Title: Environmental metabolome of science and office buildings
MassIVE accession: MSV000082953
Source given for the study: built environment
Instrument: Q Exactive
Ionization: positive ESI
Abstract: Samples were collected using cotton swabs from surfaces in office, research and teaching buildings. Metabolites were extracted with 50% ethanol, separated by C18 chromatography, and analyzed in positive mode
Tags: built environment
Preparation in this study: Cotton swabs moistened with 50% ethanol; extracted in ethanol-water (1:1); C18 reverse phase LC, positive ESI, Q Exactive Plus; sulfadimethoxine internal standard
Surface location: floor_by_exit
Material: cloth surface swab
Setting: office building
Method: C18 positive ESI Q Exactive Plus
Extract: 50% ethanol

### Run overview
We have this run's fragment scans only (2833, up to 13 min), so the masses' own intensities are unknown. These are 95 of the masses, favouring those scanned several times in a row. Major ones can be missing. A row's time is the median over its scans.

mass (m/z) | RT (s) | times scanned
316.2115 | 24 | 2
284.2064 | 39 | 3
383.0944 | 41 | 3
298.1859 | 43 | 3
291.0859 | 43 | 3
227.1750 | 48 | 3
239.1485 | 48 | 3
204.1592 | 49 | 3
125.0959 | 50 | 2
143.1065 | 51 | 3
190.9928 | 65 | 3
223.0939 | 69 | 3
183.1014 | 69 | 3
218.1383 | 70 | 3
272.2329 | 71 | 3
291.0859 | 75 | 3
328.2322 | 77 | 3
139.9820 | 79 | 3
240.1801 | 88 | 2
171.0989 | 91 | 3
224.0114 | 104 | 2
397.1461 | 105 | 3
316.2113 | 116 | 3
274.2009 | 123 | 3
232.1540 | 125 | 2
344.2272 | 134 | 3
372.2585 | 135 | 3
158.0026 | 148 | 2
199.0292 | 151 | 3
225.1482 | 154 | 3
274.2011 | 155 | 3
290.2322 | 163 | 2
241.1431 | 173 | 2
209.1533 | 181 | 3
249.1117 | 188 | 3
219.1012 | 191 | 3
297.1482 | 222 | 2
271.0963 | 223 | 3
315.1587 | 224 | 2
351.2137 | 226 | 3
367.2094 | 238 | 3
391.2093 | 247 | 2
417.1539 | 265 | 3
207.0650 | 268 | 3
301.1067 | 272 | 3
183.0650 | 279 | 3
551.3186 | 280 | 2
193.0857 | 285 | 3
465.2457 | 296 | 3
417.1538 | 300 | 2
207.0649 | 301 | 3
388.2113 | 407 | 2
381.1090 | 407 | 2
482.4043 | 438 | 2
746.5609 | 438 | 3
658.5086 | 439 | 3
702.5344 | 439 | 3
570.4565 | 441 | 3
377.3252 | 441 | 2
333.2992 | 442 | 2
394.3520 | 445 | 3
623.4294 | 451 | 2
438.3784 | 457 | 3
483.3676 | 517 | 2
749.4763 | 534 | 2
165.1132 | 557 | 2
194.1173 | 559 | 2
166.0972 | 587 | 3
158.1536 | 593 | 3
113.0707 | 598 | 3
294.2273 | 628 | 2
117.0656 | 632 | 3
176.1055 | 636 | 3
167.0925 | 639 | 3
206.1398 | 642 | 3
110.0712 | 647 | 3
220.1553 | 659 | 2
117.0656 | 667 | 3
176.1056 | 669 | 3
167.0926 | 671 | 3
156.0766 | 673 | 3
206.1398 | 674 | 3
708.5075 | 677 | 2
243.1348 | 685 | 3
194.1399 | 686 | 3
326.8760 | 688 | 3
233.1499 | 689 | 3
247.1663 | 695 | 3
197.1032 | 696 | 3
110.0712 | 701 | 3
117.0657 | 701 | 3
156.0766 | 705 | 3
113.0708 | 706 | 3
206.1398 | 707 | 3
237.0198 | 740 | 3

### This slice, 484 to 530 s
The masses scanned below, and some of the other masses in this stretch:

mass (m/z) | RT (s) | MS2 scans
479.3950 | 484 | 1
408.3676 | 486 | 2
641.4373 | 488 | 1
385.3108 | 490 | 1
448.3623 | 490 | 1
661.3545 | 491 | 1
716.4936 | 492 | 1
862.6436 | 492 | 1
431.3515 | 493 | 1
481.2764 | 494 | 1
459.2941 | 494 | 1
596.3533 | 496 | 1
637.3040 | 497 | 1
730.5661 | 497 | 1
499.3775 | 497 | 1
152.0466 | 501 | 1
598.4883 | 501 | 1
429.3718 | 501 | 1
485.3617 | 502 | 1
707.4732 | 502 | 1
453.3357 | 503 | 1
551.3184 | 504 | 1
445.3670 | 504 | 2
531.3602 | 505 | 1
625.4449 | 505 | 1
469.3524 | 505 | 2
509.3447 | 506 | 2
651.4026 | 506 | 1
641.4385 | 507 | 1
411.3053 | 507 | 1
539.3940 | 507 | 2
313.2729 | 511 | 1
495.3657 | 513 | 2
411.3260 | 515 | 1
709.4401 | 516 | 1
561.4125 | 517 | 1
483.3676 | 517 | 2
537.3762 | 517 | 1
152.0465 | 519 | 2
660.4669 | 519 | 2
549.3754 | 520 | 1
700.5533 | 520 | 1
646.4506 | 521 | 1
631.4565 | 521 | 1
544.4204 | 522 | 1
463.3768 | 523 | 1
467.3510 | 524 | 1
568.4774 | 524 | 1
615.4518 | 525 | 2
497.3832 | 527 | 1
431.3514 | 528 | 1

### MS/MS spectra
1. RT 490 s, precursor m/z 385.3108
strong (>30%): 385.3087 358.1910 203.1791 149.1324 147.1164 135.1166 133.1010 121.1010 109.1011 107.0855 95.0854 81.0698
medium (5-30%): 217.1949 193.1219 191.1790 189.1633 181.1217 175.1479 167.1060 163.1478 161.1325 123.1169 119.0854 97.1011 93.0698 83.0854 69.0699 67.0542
Composition C26H41O2+; not identified further. Class: Steroids and steroid derivatives.
Peak formulas, by exact mass:
- 385.3087 = C26H41O2+ (precursor)
- 217.1949 = C16H25+
- 203.1791 = C15H23+
- 193.1219 = C12H17O2+
- 191.1790 = C14H23+
- 189.1633 = C14H21+
- 181.1217 = C11H17O2+
- 175.1479 = C13H19+
- 167.1060 = C10H15O2+
- 163.1478 = C12H19+
- 161.1325 = C12H17+
- 149.1324 = C11H17+
- 147.1164 = C11H15+
- 135.1166 = C10H15+
- 133.1010 = C10H13+
- 123.1169 = C9H15+
- 121.1010 = C9H13+
- 119.0854 = C9H11+
- 109.1011 = C8H13+
- 107.0855 = C8H11+
- 97.1011 = C7H13+
- 95.0854 = C7H11+
- 93.0698 = C7H9+
- 83.0854 = C6H11+
- 81.0698 = C6H9+
- 69.0699 = C5H9+
- 67.0542 = C5H7+

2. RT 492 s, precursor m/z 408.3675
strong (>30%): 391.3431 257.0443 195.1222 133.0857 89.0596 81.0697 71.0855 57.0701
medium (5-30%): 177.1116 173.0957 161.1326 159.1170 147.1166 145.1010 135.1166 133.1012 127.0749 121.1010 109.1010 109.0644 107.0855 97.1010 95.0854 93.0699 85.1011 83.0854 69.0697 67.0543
Ion C22H50NO5+, likely [M+NH4]+ of C22H46O5; structure open.
Peak formulas, by exact mass:
- 195.1222 = C8H19O5+
- 161.1326 = C12H17+
- 159.1170 = C12H15+
- 147.1166 = C11H15+
- 145.1010 = C11H13+
- 135.1166 = C10H15+
- 133.1012 = C10H13+
- 127.0749 = C7H11O2+
- 121.1010 = C9H13+
- 109.1010 = C8H13+
- 109.0644 = C7H9O+
- 107.0855 = C8H11+
- 97.1010 = C7H13+
- 95.0854 = C7H11+
- 93.0699 = C7H9+
- 85.1011 = C6H13+
- 83.0854 = C6H11+
- 81.0697 = C6H9+
- 71.0855 = C5H11+
- 69.0697 = C5H9+
- 67.0543 = C5H7+
- 57.0701 = C4H9+
Chance of each structure for C22H46O5 [M+NH4]+:
- 2-[2-[2-(2-tetradecoxyethoxy)ethoxy]ethoxy]ethanol, CCCCCCCCCCCCCCOCCOCCOCCOCCO 43%
- not listed 57%

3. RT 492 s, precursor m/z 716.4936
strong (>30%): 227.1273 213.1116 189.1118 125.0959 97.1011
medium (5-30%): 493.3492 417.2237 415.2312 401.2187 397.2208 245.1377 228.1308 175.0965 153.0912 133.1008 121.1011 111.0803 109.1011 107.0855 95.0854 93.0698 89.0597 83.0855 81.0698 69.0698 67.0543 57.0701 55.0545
Ion C38H70NO11+, likely [M+NH4]+ of C38H66O11; structure open.
Peak formulas, by exact mass:
- 415.2312 = C21H35O8+
- 397.2208 = C21H33O7+
- 245.1377 = C12H21O5+
- 227.1273 = C12H19O4+
- 213.1116 = C11H17O4+
- 189.1118 = C9H17O4+
- 175.0965 = C8H15O4+
- 153.0912 = C9H13O2+
- 133.1008 = C10H13+
- 125.0959 = C8H13O+
- 121.1011 = C9H13+
- 111.0803 = C7H11O+
- 109.1011 = C8H13+
- 107.0855 = C8H11+
- 97.1011 = C7H13+
- 95.0854 = C7H11+
- 93.0698 = C7H9+
- 83.0855 = C6H11+
- 81.0698 = C6H9+
- 69.0698 = C5H9+
- 67.0543 = C5H7+
- 57.0701 = C4H9+
- 55.0545 = C4H7+

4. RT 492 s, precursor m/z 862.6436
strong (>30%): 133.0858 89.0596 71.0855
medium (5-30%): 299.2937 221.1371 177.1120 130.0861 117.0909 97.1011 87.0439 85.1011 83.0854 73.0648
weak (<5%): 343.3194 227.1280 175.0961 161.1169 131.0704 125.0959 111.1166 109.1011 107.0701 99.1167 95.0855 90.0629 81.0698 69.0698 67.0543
Ion C43H92NO15+, likely [M+NH4]+ of C43H88O15; structure open. Class: Organooxygen compounds.
Peak formulas, by exact mass:
- 299.2937 = C19H39O2+
- 221.1371 = C10H21O5+
- 177.1120 = C8H17O4+
- 133.0858 = C6H13O3+
- 131.0704 = C6H11O3+
- 117.0909 = C6H13O2+
- 97.1011 = C7H13+
- 89.0596 = C4H9O2+
- 87.0439 = C4H7O2+
- 85.1011 = C6H13+
- 83.0854 = C6H11+
- 73.0648 = C4H9O+
- 71.0855 = C5H11+
- 69.0698 = C5H9+

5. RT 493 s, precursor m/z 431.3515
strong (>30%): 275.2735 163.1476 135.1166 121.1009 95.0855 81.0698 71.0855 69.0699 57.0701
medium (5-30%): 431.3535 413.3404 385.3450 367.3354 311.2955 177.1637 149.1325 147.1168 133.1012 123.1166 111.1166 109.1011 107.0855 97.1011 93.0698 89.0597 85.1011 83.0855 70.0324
Composition C28H47O3+; not identified further.
Peak formulas, by exact mass:
- 431.3535 = C28H47O3+ (precursor)
- 413.3404 = C28H45O2+ loss of H2O
- 385.3450 = C27H45O+ loss of CH2O2
- 367.3354 = C27H43+ loss of CH2O2 + H2O
- 275.2735 = C20H35+
- 177.1637 = C13H21+
- 163.1476 = C12H19+
- 149.1325 = C11H17+
- 147.1168 = C11H15+
- 135.1166 = C10H15+
- 133.1012 = C10H13+
- 123.1166 = C9H15+
- 121.1009 = C9H13+
- 111.1166 = C8H15+
- 109.1011 = C8H13+
- 107.0855 = C8H11+
- 97.1011 = C7H13+
- 95.0855 = C7H11+
- 93.0698 = C7H9+
- 85.1011 = C6H13+
- 83.0855 = C6H11+
- 81.0698 = C6H9+
- 71.0855 = C5H11+
- 69.0699 = C5H9+
- 57.0701 = C4H9+

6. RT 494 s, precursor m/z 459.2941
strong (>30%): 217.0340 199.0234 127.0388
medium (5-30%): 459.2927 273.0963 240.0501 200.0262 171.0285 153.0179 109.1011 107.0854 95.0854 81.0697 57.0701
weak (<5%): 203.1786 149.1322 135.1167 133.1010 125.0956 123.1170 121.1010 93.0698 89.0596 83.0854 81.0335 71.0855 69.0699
Ion C24H43O8+, likely [M+H]+ of C24H42O8; structure open. Class: Carboxylic acids and derivatives.
Peak formulas, by exact mass:
- 459.2927 = C24H43O8+ (precursor)
- 273.0963 = C12H17O7+
- 217.0340 = C8H9O7+
- 199.0234 = C8H7O6+
- 171.0285 = C7H7O5+
- 153.0179 = C7H5O4+
- 149.1322 = C11H17+
- 135.1167 = C10H15+
- 133.1010 = C10H13+
- 127.0388 = C6H7O3+
- 125.0956 = C8H13O+
- 121.1010 = C9H13+
- 109.1011 = C8H13+
- 107.0854 = C8H11+
- 95.0854 = C7H11+
- 81.0697 = C6H9+
- 81.0335 = C5H5O+
- 69.0699 = C5H9+
- 57.0701 = C4H9+
Chance of each structure for C24H42O8 [M+H]+:
- tetrabutyl butane-1,2,3,4-tetracarboxylate, CCCCOC(=O)CC(C(=O)OCCCC)C(CC(=O)OCCCC)C(=O)OCCCC 37%
- tetrakis(2-methylpropyl) butane-1,2,3,4-tetracarboxylate, CC(C)COC(=O)CC(C(=O)OCC(C)C)C(CC(=O)OCC(C)C)C(=O)OCC(C)C 13%
- tetrabutan-2-yl butane-1,2,3,4-tetracarboxylate, CCC(C)OC(=O)CC(C(=O)OC(C)CC)C(CC(=O)OC(C)CC)C(=O)OC(C)CC 4%
- tetratert-butyl butane-1,2,3,4-tetracarboxylate, CC(C)(C)OC(=O)CC(C(=O)OC(C)(C)C)C(CC(=O)OC(C)(C)C)C(=O)OC(C)(C)C 3%
- not listed 43%

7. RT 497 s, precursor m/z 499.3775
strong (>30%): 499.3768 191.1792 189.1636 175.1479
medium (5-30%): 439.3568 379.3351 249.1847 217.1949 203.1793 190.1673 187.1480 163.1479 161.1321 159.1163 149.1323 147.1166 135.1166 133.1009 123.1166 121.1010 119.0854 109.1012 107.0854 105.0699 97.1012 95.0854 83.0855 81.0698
Composition C32H51O4+; not identified further. Class: Prenol lipids.
Peak formulas, by exact mass:
- 499.3768 = C32H51O4+ (precursor)
- 439.3568 = C30H47O2+ loss of C2H4O2
- 379.3351 = C28H43+
- 249.1847 = C16H25O2+
- 217.1949 = C16H25+
- 203.1793 = C15H23+
- 191.1792 = C14H23+
- 189.1636 = C14H21+
- 187.1480 = C14H19+
- 175.1479 = C13H19+
- 163.1479 = C12H19+
- 161.1321 = C12H17+
- 159.1163 = C12H15+
- 149.1323 = C11H17+
- 147.1166 = C11H15+
- 135.1166 = C10H15+
- 133.1009 = C10H13+
- 123.1166 = C9H15+
- 121.1010 = C9H13+
- 119.0854 = C9H11+
- 109.1012 = C8H13+
- 107.0854 = C8H11+
- 105.0699 = C8H9+
- 97.1012 = C7H13+
- 95.0854 = C7H11+
- 83.0855 = C6H11+
- 81.0698 = C6H9+

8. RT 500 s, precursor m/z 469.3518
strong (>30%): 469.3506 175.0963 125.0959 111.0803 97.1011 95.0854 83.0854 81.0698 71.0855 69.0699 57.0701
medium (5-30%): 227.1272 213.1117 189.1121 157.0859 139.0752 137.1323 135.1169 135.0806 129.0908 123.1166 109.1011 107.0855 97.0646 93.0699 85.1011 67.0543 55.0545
Tentative composition C27H49O6+. Class: Glycerolipids.
Peak formulas, by exact mass:
- 469.3506 = C27H49O6+ (precursor)
- 227.1272 = C12H19O4+
- 213.1117 = C11H17O4+
- 189.1121 = C9H17O4+
- 175.0963 = C8H15O4+
- 157.0859 = C8H13O3+
- 139.0752 = C8H11O2+
- 137.1323 = C10H17+
- 135.1169 = C10H15+
- 135.0806 = C9H11O+
- 129.0908 = C7H13O2+
- 125.0959 = C8H13O+
- 123.1166 = C9H15+
- 111.0803 = C7H11O+
- 109.1011 = C8H13+
- 107.0855 = C8H11+
- 97.1011 = C7H13+
- 97.0646 = C6H9O+
- 95.0854 = C7H11+
- 93.0699 = C7H9+
- 85.1011 = C6H13+
- 83.0854 = C6H11+
- 81.0698 = C6H9+
- 71.0855 = C5H11+
- 69.0699 = C5H9+
- 67.0543 = C5H7+
- 57.0701 = C4H9+
- 55.0545 = C4H7+

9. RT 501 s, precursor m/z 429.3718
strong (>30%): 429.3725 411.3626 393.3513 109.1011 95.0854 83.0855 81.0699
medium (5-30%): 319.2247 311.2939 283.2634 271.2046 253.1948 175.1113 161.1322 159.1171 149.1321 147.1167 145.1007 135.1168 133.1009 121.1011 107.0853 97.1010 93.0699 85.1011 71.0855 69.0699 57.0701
Ion C29H49O2+, likely [M+H]+ of C29H48O2; structure open. Class: Steroids and steroid derivatives.
Peak formulas, by exact mass:
- 429.3725 = C29H49O2+ (precursor)
- 411.3626 = C29H47O+ loss of H2O
- 393.3513 = C29H45+ loss of 2 H2O
- 311.2939 = C20H39O2+
- 283.2634 = C18H35O2+
- 271.2046 = C19H27O+
- 175.1113 = C12H15O+
- 161.1322 = C12H17+
- 159.1171 = C12H15+
- 149.1321 = C11H17+
- 147.1167 = C11H15+
- 145.1007 = C11H13+
- 135.1168 = C10H15+
- 133.1009 = C10H13+
- 121.1011 = C9H13+
- 109.1011 = C8H13+
- 107.0853 = C8H11+
- 97.1010 = C7H13+
- 95.0854 = C7H11+
- 93.0699 = C7H9+
- 85.1011 = C6H13+
- 83.0855 = C6H11+
- 81.0699 = C6H9+
- 71.0855 = C5H11+
- 69.0699 = C5H9+
- 57.0701 = C4H9+
Chance of each structure for C29H48O2 [M+H]+:
- CCC(CCC(C)C1CCC2C3C(=O)C=C4CC(O)CCC4(C)C3CCC12C)C(C)C 12%
- 6alpha-hydroxystigmast-4-en-3-one, CCC(CCC(C)C1CCC2C3CC(O)C4=CC(=O)CCC4(C)C3CCC12C)C(C)C 10%
- CCC(CCC(C)C1CCC2C3C(C=O)=C4CC(O)CCC4(C)C3CCC12C)C(C)C 5%
- not listed 73%

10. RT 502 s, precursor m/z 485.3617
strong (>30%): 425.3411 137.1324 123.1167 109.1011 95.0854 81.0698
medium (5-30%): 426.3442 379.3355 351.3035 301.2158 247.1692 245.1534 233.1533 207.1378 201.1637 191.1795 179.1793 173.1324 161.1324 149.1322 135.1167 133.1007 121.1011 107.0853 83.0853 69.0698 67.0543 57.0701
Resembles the [M+H-H2O]+ spectrum of Betulinic Acid (C=C(C)C1CCC2(C(=O)O)CCC3(C)C(CCC4C5(C)CCC(O)C(C)(C)C5CCC43C)C12, m/z 439.3571); the precursor differs by +CH2O2. 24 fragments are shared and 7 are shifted. That gives C31H49O4+. Treat the relationship as a lead only.
Peak formulas, by exact mass:
- 301.2158 = C20H29O2+
- 247.1692 = C16H23O2+
- 245.1534 = C16H21O2+
- 233.1533 = C15H21O2+
- 207.1378 = C13H19O2+
- 201.1637 = C15H21+
- 179.1793 = C13H23+
- 173.1324 = C13H17+
- 161.1324 = C12H17+
- 149.1322 = C11H17+
- 137.1324 = C10H17+
- 135.1167 = C10H15+
- 133.1007 = C10H13+
- 123.1167 = C9H15+
- 121.1011 = C9H13+
- 109.1011 = C8H13+
- 107.0853 = C8H11+
- 95.0854 = C7H11+
- 83.0853 = C6H11+
- 81.0698 = C6H9+
- 69.0698 = C5H9+
- 67.0543 = C5H7+
- 57.0701 = C4H9+

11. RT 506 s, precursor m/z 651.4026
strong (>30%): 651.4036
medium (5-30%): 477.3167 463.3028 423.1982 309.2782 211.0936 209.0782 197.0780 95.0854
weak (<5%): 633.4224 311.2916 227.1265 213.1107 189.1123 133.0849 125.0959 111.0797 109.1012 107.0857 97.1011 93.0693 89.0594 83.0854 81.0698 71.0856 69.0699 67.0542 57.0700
Low-mass fragments fit 125.0959 C8H13O+, 109.1012 C8H13+, 107.0857 C8H11+, 97.1011 C7H13+, 95.0854 C7H11+, 93.0693 C7H9+, 89.0594 C4H9O2+, 83.0854 C6H11+, 81.0698 C6H9+, 71.0856 C5H11+, 69.0699 C5H9+, 67.0542 C5H7+, 57.0700 C4H9+.

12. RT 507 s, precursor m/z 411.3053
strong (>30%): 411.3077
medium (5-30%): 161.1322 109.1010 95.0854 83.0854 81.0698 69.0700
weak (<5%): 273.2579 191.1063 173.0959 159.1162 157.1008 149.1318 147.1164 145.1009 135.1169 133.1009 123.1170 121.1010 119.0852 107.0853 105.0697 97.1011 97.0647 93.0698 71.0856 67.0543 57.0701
Low-mass fragments fit 161.1322 C12H17+, 159.1162 C12H15+, 157.1008 C12H13+, 149.1318 C11H17+, 147.1164 C11H15+, 145.1009 C11H13+, 135.1169 C10H15+, 133.1009 C10H13+, 123.1170 C9H15+, 121.1010 C9H13+, 119.0852 C9H11+, 109.1010 C8H13+, 107.0853 C8H11+, 105.0697 C8H9+, 97.1011 C7H13+, 97.0647 C6H9O+, 95.0854 C7H11+, 93.0698 C7H9+, 83.0854 C6H11+, 81.0698 C6H9+, 71.0856 C5H11+, 69.0700 C5H9+, 67.0543 C5H7+, 57.0701 C4H9+.

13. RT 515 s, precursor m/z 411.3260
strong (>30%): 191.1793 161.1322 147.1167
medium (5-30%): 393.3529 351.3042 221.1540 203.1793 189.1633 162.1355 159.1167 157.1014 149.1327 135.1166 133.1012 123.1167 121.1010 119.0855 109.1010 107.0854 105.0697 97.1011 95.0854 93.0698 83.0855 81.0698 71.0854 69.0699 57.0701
Tentative composition C28H43O2+.
Peak formulas, by exact mass:
- 351.3042 = C26H39+ loss of C2H4O2
- 221.1540 = C14H21O2+
- 203.1793 = C15H23+
- 191.1793 = C14H23+
- 189.1633 = C14H21+
- 161.1322 = C12H17+
- 159.1167 = C12H15+
- 157.1014 = C12H13+
- 149.1327 = C11H17+
- 147.1167 = C11H15+
- 135.1166 = C10H15+
- 133.1012 = C10H13+
- 123.1167 = C9H15+
- 121.1010 = C9H13+
- 119.0855 = C9H11+
- 109.1010 = C8H13+
- 107.0854 = C8H11+
- 105.0697 = C8H9+
- 97.1011 = C7H13+
- 95.0854 = C7H11+
- 93.0698 = C7H9+
- 83.0855 = C6H11+
- 81.0698 = C6H9+
- 71.0854 = C5H11+
- 69.0699 = C5H9+
- 57.0701 = C4H9+

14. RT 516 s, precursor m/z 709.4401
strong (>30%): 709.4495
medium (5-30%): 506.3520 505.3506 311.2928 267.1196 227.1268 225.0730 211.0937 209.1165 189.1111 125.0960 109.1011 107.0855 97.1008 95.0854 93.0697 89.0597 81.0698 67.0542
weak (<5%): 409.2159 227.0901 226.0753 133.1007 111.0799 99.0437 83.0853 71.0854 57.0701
Low-mass fragments fit 133.1007 C10H13+, 125.0960 C8H13O+, 111.0799 C7H11O+, 109.1011 C8H13+, 107.0855 C8H11+, 99.0437 C5H7O2+, 97.1008 C7H13+, 95.0854 C7H11+, 93.0697 C7H9+, 89.0597 C4H9O2+, 83.0853 C6H11+, 81.0698 C6H9+, 71.0854 C5H11+, 67.0542 C5H7+, 57.0701 C4H9+.

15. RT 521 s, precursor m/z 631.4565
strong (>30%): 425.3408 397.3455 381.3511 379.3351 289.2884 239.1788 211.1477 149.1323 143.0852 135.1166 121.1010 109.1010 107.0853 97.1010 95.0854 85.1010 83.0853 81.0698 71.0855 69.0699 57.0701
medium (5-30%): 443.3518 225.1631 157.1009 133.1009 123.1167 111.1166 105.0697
Ion C38H63O7+, likely [M+H]+ of C38H62O7; structure open.
Peak formulas, by exact mass:
- 443.3518 = C29H47O3+
- 425.3408 = C29H45O2+
- 397.3455 = C28H45O+
- 381.3511 = C28H45+
- 379.3351 = C28H43+
- 289.2884 = C21H37+
- 239.1788 = C18H23+
- 225.1631 = C17H21+
- 211.1477 = C16H19+
- 157.1009 = C12H13+
- 149.1323 = C11H17+
- 143.0852 = C11H11+
- 135.1166 = C10H15+
- 133.1009 = C10H13+
- 123.1167 = C9H15+
- 121.1010 = C9H13+
- 111.1166 = C8H15+
- 109.1010 = C8H13+
- 107.0853 = C8H11+
- 105.0697 = C8H9+
- 97.1010 = C7H13+
- 95.0854 = C7H11+
- 85.1010 = C6H13+
- 83.0853 = C6H11+
- 81.0698 = C6H9+
- 71.0855 = C5H11+
- 69.0699 = C5H9+
- 57.0701 = C4H9+

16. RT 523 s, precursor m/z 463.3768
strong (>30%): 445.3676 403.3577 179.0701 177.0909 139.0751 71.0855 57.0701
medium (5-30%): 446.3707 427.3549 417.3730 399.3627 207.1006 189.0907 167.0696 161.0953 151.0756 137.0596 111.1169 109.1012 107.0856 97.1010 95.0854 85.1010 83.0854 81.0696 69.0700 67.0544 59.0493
Composition C29H51O4+; not identified further.
Peak formulas, by exact mass:
- 445.3676 = C29H49O3+ loss of H2O
- 417.3730 = C28H49O2+ loss of CH2O2
- 403.3577 = C27H47O2+ loss of C2H4O2
- 399.3627 = C28H47O+ loss of CH2O2 + H2O
- 207.1006 = C12H15O3+
- 189.0907 = C12H13O2+
- 179.0701 = C10H11O3+
- 177.0909 = C11H13O2+
- 167.0696 = C9H11O3+
- 161.0953 = C11H13O+
- 151.0756 = C9H11O2+
- 139.0751 = C8H11O2+
- 137.0596 = C8H9O2+
- 111.1169 = C8H15+
- 109.1012 = C8H13+
- 107.0856 = C8H11+
- 97.1010 = C7H13+
- 95.0854 = C7H11+
- 85.1010 = C6H13+
- 83.0854 = C6H11+
- 81.0696 = C6H9+
- 71.0855 = C5H11+
- 69.0700 = C5H9+
- 67.0544 = C5H7+
- 59.0493 = C3H7O+
- 57.0701 = C4H9+

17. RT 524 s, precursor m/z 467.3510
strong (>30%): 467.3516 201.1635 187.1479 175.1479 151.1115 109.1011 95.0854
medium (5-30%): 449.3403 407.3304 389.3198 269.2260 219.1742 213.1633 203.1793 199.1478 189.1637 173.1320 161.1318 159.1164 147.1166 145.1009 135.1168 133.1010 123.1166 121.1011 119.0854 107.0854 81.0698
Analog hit: methyl betulonate | C=C(C)C1CCC2(C(=O)OC)CCC3(C)C(CCC4C5(C)CCC(=O)C(C)(C)C5CCC43C)C12 | [M+H-H2O]+ | delta +15.9949 | +O. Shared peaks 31, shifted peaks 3. That gives C31H47O3+. Suggests an extra oxygen (hydroxylated or oxidized form). The formula is firmer than the structure.
Peak formulas, by exact mass:
- 467.3516 = C31H47O3+ (precursor)
- 407.3304 = C29H43O+ loss of C2H4O2
- 219.1742 = C15H23O+
- 213.1633 = C16H21+
- 203.1793 = C15H23+
- 201.1635 = C15H21+
- 199.1478 = C15H19+
- 189.1637 = C14H21+
- 187.1479 = C14H19+
- 175.1479 = C13H19+
- 173.1320 = C13H17+
- 161.1318 = C12H17+
- 159.1164 = C12H15+
- 151.1115 = C10H15O+
- 147.1166 = C11H15+
- 145.1009 = C11H13+
- 135.1168 = C10H15+
- 133.1010 = C10H13+
- 123.1166 = C9H15+
- 121.1011 = C9H13+
- 119.0854 = C9H11+
- 109.1011 = C8H13+
- 107.0854 = C8H11+
- 95.0854 = C7H11+
- 81.0698 = C6H9+

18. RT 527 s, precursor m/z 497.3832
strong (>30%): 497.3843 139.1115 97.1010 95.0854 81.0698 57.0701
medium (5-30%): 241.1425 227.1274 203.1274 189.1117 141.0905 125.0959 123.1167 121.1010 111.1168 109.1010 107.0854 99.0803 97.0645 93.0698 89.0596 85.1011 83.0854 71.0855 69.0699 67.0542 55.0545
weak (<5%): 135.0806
Best formula C29H52O6 as [M+H]+; not identified further.
Peak formulas, by exact mass:
- 497.3843 = C29H53O6+ (precursor)
- 241.1425 = C13H21O4+
- 227.1274 = C12H19O4+
- 203.1274 = C10H19O4+
- 189.1117 = C9H17O4+
- 141.0905 = C8H13O2+
- 139.1115 = C9H15O+
- 135.0806 = C9H11O+
- 125.0959 = C8H13O+
- 123.1167 = C9H15+
- 121.1010 = C9H13+
- 111.1168 = C8H15+
- 109.1010 = C8H13+
- 107.0854 = C8H11+
- 99.0803 = C6H11O+
- 97.1010 = C7H13+
- 97.0645 = C6H9O+
- 95.0854 = C7H11+
- 93.0698 = C7H9+
- 85.1011 = C6H13+
- 83.0854 = C6H11+
- 81.0698 = C6H9+
- 71.0855 = C5H11+
- 69.0699 = C5H9+
- 67.0542 = C5H7+
- 57.0701 = C4H9+
- 55.0545 = C4H7+

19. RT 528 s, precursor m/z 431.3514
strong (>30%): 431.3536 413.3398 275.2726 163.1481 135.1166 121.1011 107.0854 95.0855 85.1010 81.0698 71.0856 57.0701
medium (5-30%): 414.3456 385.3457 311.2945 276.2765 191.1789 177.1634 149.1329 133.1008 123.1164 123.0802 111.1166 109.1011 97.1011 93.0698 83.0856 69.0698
Composition C28H47O3+; not identified further.
Peak formulas, by exact mass:
- 431.3536 = C28H47O3+ (precursor)
- 413.3398 = C28H45O2+ loss of H2O
- 385.3457 = C27H45O+ loss of CH2O2
- 311.2945 = C20H39O2+
- 275.2726 = C20H35+
- 191.1789 = C14H23+
- 177.1634 = C13H21+
- 163.1481 = C12H19+
- 149.1329 = C11H17+
- 135.1166 = C10H15+
- 133.1008 = C10H13+
- 123.1164 = C9H15+
- 123.0802 = C8H11O+
- 121.1011 = C9H13+
- 111.1166 = C8H15+
- 109.1011 = C8H13+
- 107.0854 = C8H11+
- 97.1011 = C7H13+
- 95.0855 = C7H11+
- 93.0698 = C7H9+
- 85.1010 = C6H13+
- 83.0856 = C6H11+
- 81.0698 = C6H9+
- 71.0856 = C5H11+
- 69.0698 = C5H9+
- 57.0701 = C4H9+

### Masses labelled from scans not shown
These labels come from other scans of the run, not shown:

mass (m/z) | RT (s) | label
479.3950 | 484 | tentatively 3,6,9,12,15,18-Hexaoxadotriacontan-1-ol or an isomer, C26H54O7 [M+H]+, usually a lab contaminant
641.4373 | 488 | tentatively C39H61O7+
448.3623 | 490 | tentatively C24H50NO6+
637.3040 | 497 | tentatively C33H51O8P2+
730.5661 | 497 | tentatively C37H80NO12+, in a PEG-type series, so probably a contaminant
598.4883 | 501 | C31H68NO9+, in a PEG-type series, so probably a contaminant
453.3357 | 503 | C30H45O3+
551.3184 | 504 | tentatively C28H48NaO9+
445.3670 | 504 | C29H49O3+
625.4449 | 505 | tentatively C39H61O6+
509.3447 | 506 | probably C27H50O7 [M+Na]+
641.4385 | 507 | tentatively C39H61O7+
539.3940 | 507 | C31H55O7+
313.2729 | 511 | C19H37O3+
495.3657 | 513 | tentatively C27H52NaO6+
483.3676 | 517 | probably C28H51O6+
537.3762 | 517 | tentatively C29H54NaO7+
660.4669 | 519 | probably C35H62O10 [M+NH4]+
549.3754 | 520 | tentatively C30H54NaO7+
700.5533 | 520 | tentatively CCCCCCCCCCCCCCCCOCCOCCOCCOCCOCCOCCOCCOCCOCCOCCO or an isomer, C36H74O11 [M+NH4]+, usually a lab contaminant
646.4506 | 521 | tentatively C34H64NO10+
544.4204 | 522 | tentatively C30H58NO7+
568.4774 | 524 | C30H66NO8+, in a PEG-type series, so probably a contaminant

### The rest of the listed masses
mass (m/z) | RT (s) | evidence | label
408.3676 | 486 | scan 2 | probably C22H46O5 [M+NH4]+, in a PEG-type series, so probably a contaminant
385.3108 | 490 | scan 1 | C26H41O2+
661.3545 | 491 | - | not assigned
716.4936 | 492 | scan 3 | probably C38H66O11 [M+NH4]+
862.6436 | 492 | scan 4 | probably C43H88O15 [M+NH4]+, in a PEG-type series, so probably a contaminant
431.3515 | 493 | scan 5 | C28H47O3+
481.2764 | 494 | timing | probably [M+Na]+ of the molecule that gives 459.2941 (C24H42O8)
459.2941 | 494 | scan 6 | probably C24H42O8 [M+H]+
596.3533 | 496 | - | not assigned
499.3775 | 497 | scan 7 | C32H51O4+
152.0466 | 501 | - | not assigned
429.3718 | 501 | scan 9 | probably C29H48O2 [M+H]+
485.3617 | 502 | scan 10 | C31H49O4+
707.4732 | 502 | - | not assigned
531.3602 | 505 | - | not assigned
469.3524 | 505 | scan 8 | tentatively C27H49O6+
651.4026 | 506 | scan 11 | not assigned
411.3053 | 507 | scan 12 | not assigned
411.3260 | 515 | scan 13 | tentatively C28H43O2+
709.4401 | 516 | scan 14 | not assigned
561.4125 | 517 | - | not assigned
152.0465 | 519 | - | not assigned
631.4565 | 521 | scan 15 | probably C38H62O7 [M+H]+
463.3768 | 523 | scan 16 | C29H51O4+
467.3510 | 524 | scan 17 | C31H47O3+
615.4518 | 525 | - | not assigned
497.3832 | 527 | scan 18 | probably C29H52O6 [M+H]+
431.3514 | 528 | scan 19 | C28H47O3+

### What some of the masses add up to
- At 494 s, 2 masses probably come from one molecule, C24H42O8: 459.2941 [M+H]+ and 481.2764 [M+Na]+.